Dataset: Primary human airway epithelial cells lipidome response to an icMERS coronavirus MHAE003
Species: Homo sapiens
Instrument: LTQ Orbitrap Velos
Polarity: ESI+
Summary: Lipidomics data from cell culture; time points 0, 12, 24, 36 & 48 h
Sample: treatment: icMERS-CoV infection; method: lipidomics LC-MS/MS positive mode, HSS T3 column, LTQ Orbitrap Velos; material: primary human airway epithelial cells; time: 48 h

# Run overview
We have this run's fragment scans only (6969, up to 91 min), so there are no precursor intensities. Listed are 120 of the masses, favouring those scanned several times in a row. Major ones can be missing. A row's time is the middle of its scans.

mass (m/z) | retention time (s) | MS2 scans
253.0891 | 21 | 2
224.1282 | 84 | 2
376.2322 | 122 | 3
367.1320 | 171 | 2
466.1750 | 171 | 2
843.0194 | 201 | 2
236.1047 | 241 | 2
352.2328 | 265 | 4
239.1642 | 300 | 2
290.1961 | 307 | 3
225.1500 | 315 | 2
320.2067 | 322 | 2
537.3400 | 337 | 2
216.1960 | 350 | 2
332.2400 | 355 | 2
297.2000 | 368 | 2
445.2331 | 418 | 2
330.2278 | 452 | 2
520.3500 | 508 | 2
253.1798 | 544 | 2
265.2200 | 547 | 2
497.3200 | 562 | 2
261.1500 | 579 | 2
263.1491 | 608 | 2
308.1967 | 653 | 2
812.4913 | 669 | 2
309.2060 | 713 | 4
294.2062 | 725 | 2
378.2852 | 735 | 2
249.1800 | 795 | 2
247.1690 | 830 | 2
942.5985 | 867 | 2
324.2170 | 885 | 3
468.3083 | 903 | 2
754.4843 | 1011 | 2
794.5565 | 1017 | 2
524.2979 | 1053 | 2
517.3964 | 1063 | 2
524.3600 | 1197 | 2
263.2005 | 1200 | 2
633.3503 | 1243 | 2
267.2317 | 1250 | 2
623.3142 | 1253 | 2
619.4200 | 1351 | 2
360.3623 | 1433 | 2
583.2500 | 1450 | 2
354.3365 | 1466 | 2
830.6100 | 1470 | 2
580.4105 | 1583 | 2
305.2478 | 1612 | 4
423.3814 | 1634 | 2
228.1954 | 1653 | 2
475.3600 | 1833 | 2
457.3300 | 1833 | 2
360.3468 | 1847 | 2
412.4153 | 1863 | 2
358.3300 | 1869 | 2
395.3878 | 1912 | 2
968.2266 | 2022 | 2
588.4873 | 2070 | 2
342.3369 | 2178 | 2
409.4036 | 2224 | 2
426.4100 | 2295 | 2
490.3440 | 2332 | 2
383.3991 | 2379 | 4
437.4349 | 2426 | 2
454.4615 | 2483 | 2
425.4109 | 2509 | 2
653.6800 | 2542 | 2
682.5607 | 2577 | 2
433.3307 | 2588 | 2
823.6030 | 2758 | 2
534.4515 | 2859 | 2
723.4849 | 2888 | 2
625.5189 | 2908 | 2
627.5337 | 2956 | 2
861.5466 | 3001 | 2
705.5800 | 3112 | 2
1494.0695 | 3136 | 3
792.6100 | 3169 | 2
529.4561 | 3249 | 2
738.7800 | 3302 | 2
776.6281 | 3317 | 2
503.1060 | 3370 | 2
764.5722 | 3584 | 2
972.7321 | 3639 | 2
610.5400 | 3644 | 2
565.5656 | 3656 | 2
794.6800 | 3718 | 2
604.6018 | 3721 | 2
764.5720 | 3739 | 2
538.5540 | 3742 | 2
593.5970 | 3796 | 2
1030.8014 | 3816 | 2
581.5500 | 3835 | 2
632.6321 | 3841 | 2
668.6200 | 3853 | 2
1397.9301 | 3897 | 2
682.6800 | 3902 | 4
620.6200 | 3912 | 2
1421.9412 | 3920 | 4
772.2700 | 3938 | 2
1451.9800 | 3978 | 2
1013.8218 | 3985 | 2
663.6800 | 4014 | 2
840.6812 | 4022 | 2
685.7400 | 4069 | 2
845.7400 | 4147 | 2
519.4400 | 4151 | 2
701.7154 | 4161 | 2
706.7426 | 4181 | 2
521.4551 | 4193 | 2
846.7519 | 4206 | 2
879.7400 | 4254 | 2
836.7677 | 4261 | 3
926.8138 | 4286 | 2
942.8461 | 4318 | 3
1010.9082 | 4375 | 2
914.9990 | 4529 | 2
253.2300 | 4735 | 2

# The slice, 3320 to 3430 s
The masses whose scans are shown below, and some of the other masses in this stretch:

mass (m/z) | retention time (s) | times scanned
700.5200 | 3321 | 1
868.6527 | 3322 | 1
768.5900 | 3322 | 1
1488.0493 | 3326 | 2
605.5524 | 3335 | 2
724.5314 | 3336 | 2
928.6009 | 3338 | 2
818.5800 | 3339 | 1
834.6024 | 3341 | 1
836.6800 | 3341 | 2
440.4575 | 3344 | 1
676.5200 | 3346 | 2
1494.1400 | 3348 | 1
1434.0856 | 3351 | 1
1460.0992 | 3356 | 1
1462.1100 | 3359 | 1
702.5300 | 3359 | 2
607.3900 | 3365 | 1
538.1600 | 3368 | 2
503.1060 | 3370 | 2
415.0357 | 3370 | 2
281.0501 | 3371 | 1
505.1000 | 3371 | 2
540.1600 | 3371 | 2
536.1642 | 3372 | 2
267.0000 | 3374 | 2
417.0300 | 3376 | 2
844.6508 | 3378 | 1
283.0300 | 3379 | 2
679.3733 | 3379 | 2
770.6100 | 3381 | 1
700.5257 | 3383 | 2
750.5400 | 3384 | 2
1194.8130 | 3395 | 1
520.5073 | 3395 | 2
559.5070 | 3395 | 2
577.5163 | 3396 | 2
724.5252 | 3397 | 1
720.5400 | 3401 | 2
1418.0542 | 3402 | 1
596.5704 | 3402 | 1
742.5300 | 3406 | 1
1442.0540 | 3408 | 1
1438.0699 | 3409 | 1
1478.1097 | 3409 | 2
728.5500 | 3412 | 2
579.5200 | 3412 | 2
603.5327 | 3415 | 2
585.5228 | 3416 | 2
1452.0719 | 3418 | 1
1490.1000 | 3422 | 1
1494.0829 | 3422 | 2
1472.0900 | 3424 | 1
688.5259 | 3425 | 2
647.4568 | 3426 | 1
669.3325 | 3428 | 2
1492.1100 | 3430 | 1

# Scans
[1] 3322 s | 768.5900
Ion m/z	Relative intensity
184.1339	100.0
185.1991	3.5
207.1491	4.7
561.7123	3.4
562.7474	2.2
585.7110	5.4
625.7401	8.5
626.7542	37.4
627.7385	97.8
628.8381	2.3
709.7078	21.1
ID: Likely the lipid PC 36:2 (C44H84NO8P, [M+H-H2O]+). Much of the strong signal is not assigned to this ion.

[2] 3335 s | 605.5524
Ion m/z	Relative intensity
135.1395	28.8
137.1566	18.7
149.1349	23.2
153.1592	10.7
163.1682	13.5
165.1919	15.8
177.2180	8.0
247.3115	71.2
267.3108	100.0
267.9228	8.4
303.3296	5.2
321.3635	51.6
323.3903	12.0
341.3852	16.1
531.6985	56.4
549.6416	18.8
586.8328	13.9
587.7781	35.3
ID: Tentative composition C39H73O4+. This scan alone may not settle the call.

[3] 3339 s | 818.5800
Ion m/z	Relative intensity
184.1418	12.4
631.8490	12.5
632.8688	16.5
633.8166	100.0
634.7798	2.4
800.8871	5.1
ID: Tentative composition C44H83NO10P+. What was isolated is the M+2 isotope of that ion.

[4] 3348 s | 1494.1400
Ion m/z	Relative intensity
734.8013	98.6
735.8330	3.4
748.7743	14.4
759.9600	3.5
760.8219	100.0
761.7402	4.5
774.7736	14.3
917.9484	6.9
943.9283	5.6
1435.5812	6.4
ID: Tentative composition C80H164N2NaO16P2+. This ion alone may not settle the call. Much of the strong signal is not assigned to this ion.

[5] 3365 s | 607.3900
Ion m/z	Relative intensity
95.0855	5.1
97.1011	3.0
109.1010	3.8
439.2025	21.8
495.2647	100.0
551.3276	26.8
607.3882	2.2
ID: Likely formula C38H55O4P ([M+H]+, ion C38H56O4P+). (p = 0.87).
Peak assignments: 607.3882 C38H56O4P+ precursor | 551.3276 C34H48O4P+ (loss of C4H8) | 495.2647 C30H40O4P+ | 439.2025 C26H32O4P+ | 95.0855 C7H11+
Candidates for C38H55O4P [M+H]+, with the chance of each: CC(C)(C)c1ccc(OP(=O)(Oc2ccc(C(C)(C)C)cc2C(C)(C)C)Oc2ccc(C(C)(C)C)cc2C(C)(C)C)cc1 (in silico): 0.16 | (2-tert-butylphenyl) bis(2,4-ditert-butylphenyl) phosphate, CC(C)(C)c1ccc(OP(=O)(Oc2ccccc2C(C)(C)C)Oc2ccc(C(C)(C)C)cc2C(C)(C)C)c(C(C)(C)C)c1: 0.04 | none of these: 0.80

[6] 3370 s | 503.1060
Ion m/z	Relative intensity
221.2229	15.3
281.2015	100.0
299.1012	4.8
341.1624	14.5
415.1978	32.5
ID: Tentative composition C16H34NaO8P2S2+. (p = 0.54)

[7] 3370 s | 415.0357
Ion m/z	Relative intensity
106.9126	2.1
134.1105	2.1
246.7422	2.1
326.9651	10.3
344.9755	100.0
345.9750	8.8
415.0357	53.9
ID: Likely inorganic or metal-containing ion. (p = 0.80)

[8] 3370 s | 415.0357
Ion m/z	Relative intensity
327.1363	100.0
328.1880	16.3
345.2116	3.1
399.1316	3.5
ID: Likely inorganic or metal-containing ion. This scan alone may not settle the call. (p = 0.78)

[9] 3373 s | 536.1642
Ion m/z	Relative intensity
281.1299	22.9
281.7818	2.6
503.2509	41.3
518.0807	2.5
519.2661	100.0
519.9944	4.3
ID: Likely siloxane background ion. This scan alone may not settle the call. (p = 0.93)

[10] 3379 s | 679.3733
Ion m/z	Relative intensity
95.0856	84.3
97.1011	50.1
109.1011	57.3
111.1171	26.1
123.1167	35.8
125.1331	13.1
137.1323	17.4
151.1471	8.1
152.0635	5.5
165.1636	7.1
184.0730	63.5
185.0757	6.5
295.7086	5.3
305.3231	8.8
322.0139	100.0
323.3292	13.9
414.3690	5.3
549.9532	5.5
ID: Low-mass fragments fit 165.1636 C12H21+, 137.1323 C10H17+, 125.1331 C9H17+, 123.1167 C9H15+, 111.1171 C8H15+, 109.1011 C8H13+, 97.1011 C7H13+, 95.0856 C7H11+. Formula: undetermined. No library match.

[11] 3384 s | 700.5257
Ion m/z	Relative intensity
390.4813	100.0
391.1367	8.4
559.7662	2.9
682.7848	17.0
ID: Tentative composition C39H75NO7P+.

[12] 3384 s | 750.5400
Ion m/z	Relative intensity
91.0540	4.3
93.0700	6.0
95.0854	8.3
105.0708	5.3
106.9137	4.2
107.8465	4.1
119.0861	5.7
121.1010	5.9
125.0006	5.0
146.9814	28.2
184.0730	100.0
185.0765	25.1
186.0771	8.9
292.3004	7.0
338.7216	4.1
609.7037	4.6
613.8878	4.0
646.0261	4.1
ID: Tentative composition C43H77NO7P+. (p = 0.82).
Peak assignments: 292.3004 C20H38N+ | 184.0730 C5H15NO4P+ | 125.0006 C2H6O4P+ | 121.1010 C9H13+ | 119.0861 C9H11+ | 105.0708 C8H9+ | 95.0854 C7H11+ | 93.0700 C7H9+ | 91.0540 C7H7+

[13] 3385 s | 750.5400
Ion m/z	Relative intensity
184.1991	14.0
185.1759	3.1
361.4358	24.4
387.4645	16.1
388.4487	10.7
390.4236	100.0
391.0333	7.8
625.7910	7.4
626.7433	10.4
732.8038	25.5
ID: Tentative composition C43H77NO7P+. This scan alone may not settle the call. Much of the strong signal is not assigned to this ion.

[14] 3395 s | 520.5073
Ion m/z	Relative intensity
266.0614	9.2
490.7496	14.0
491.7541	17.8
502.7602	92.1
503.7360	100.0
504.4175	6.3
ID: Composition C34H66NO2+; not identified further. This scan alone may not settle the call. Much of the strong signal is not assigned to this ion.

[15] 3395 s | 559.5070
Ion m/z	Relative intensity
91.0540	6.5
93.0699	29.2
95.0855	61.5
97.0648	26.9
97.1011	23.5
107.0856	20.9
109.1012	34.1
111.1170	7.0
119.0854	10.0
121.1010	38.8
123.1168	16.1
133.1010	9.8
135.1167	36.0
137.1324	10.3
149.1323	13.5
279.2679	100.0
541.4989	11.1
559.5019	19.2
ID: Tentative composition C37H67O3+.
Peak assignments: 559.5019 C37H67O3+ precursor | 541.4989 C37H65O2+ (loss of H2O) | 279.2679 C19H35O+ | 149.1323 C11H17+ | 137.1324 C10H17+ | 135.1167 C10H15+ | 133.1010 C10H13+ | 123.1168 C9H15+ | 121.1010 C9H13+ | 119.0854 C9H11+ | 111.1170 C8H15+ | 109.1012 C8H13+ | 107.0856 C8H11+ | 97.1011 C7H13+ | 97.0648 C6H9O+ | 95.0855 C7H11+ | 93.0699 C7H9+ | 91.0540 C7H7+

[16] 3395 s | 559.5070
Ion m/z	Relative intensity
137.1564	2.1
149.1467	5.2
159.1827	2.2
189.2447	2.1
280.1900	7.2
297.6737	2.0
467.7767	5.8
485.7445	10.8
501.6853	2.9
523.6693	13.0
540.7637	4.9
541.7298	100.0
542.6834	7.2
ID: Likely inorganic or metal-containing ion. (p = 0.65)

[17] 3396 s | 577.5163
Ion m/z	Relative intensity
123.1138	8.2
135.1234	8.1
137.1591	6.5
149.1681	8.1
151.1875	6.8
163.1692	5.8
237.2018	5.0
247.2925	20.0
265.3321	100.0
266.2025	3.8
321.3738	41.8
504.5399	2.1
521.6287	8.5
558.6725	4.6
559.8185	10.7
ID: Composition C37H69O4+; not identified further. This scan alone may not settle the call.

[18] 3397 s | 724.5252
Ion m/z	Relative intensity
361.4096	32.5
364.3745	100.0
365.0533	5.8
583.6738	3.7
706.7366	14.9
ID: Tentative composition C41H75NO7P+. Much of the strong signal is not assigned to this ion.

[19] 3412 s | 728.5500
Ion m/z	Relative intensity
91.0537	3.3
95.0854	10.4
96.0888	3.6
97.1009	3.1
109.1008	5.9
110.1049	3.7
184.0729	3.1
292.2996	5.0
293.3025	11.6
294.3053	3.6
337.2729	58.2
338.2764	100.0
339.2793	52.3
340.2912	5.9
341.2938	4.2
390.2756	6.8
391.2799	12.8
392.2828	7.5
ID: Low-mass fragments fit 109.1008 C8H13+, 95.0854 C7H11+. Formula: undetermined. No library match.

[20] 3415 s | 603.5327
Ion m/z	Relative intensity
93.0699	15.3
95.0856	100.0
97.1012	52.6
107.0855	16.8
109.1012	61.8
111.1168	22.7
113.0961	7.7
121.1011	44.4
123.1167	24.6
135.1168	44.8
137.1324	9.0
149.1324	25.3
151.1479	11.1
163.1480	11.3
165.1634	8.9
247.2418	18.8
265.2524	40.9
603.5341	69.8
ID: Likely formula C39H72O5 ([M+H-H2O]+, ion C39H71O4+). (p = 0.87).
Peak assignments: 603.5341 C39H71O4+ precursor | 265.2524 C18H33O+ | 247.2418 C18H31+ | 165.1634 C12H21+ | 163.1480 C12H19+ | 151.1479 C11H19+ | 149.1324 C11H17+ | 137.1324 C10H17+ | 135.1168 C10H15+ | 123.1167 C9H15+ | 121.1011 C9H13+ | 113.0961 C7H13O+ | 111.1168 C8H15+ | 109.1012 C8H13+ | 107.0855 C8H11+ | 97.1012 C7H13+ | 95.0856 C7H11+ | 93.0699 C7H9+

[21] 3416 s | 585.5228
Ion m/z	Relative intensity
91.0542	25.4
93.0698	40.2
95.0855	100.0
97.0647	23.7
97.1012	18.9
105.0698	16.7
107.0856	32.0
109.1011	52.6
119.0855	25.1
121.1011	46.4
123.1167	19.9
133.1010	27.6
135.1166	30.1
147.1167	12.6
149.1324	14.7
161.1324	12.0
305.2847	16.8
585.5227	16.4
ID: Tentative composition C39H69O3+.
Peak assignments: 585.5227 C39H69O3+ precursor | 305.2847 C21H37O+ | 161.1324 C12H17+ | 149.1324 C11H17+ | 147.1167 C11H15+ | 135.1166 C10H15+ | 133.1010 C10H13+ | 123.1167 C9H15+ | 121.1011 C9H13+ | 119.0855 C9H11+ | 109.1011 C8H13+ | 107.0856 C8H11+ | 105.0698 C8H9+ | 97.1012 C7H13+ | 97.0647 C6H9O+ | 95.0855 C7H11+ | 93.0698 C7H9+ | 91.0542 C7H7+

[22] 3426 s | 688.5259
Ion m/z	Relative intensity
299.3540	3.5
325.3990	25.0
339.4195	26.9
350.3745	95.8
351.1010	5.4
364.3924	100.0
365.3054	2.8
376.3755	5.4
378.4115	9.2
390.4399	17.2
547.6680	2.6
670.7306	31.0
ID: Composition C38H75NO7P+; not identified further. This scan alone may not settle the call. Much of the strong signal is not assigned to this ion.

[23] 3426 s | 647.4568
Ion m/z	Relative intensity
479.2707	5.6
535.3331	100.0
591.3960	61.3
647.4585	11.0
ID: Likely Irgafos 168, CC(C)(C)c1ccc(OP(Oc2ccc(C(C)(C)C)cc2C(C)(C)C)Oc2ccc(C(C)(C)C)cc2C(C)(C)C)c(C(C)(C)C)c1 (C42H63O3P, [M+H]+). (p = 0.83).
Peak assignments: 647.4585 C42H64O3P+ precursor | 591.3960 C38H56O3P+ (loss of C4H8) | 535.3331 C34H48O3P+ | 479.2707 C30H40O3P+
Candidates for C42H63O3P [M+H]+, with the chance of each: Irgafos 168, CC(C)(C)c1ccc(OP(Oc2ccc(C(C)(C)C)cc2C(C)(C)C)Oc2ccc(C(C)(C)C)cc2C(C)(C)C)c(C(C)(C)C)c1: 0.83 | none of these: 0.17

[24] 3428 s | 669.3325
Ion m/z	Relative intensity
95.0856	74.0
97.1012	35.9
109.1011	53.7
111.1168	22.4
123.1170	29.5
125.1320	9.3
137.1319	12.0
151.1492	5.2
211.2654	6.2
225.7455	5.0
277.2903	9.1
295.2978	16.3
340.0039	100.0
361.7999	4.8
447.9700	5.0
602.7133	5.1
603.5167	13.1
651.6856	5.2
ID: Low-mass fragments fit 137.1319 C10H17+, 125.1320 C9H17+, 123.1170 C9H15+, 111.1168 C8H15+, 109.1011 C8H13+, 97.1012 C7H13+, 95.0856 C7H11+. Formula: undetermined. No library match.

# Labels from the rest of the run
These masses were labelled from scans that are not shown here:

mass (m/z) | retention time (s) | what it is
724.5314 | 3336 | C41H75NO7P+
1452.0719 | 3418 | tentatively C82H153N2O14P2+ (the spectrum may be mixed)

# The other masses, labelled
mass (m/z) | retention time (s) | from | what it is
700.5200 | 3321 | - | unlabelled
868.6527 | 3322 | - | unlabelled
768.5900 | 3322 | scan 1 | likely PC 36:2, C44H84NO8P [M+H-H2O]+ (the spectrum may be mixed)
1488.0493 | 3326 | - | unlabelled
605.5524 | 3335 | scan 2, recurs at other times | tentatively C39H73O4+ (perhaps background, or a peak's tail)
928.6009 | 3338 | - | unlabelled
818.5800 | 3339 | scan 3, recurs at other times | perhaps an isotope peak of C44H83NO10P+ (perhaps background, or a peak's tail)
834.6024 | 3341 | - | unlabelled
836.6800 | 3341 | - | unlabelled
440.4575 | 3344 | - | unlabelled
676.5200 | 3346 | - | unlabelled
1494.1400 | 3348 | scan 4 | tentatively C80H164N2NaO16P2+ (the spectrum may be mixed)
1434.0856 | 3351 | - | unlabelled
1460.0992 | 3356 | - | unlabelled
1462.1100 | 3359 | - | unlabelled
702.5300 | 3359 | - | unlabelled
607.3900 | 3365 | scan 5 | probably C38H55O4P [M+H]+
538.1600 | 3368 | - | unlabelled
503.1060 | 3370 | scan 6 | tentatively C16H34NaO8P2S2+
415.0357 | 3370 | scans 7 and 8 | probably an inorganic or metal-containing ion
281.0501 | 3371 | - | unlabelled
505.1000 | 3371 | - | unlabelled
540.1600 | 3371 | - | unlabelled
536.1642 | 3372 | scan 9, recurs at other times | probably a siloxane background ion (perhaps background, or a peak's tail)
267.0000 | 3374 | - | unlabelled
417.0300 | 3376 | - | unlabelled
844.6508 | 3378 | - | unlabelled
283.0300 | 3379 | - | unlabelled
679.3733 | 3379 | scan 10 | unlabelled
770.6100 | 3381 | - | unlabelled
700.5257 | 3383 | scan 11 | tentatively C39H75NO7P+
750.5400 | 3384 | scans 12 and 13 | tentatively C43H77NO7P+
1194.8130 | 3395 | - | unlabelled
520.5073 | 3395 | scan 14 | probably C34H66NO2+ (the spectrum may be mixed)
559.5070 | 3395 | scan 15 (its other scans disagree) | tentatively C37H67O3+
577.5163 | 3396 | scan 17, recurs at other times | probably C37H69O4+ (perhaps background, or a peak's tail)
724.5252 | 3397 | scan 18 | tentatively C41H75NO7P+ (the spectrum may be mixed)
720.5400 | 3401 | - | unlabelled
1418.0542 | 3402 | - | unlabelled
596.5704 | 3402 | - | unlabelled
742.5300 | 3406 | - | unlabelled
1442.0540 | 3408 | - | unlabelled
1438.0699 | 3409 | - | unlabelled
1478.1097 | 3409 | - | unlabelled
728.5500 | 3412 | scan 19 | unlabelled
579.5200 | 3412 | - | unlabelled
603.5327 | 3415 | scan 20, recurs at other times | probably C39H72O5 [M+H-H2O]+ (perhaps background, or a peak's tail)
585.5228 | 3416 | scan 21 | tentatively C39H69O3+
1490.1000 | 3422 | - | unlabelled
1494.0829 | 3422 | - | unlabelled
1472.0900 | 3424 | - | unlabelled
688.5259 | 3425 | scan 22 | probably C38H75NO7P+ (the spectrum may be mixed)
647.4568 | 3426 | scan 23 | likely Irgafos 168, C42H63O3P [M+H]+, usually a lab contaminant
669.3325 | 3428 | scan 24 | unlabelled
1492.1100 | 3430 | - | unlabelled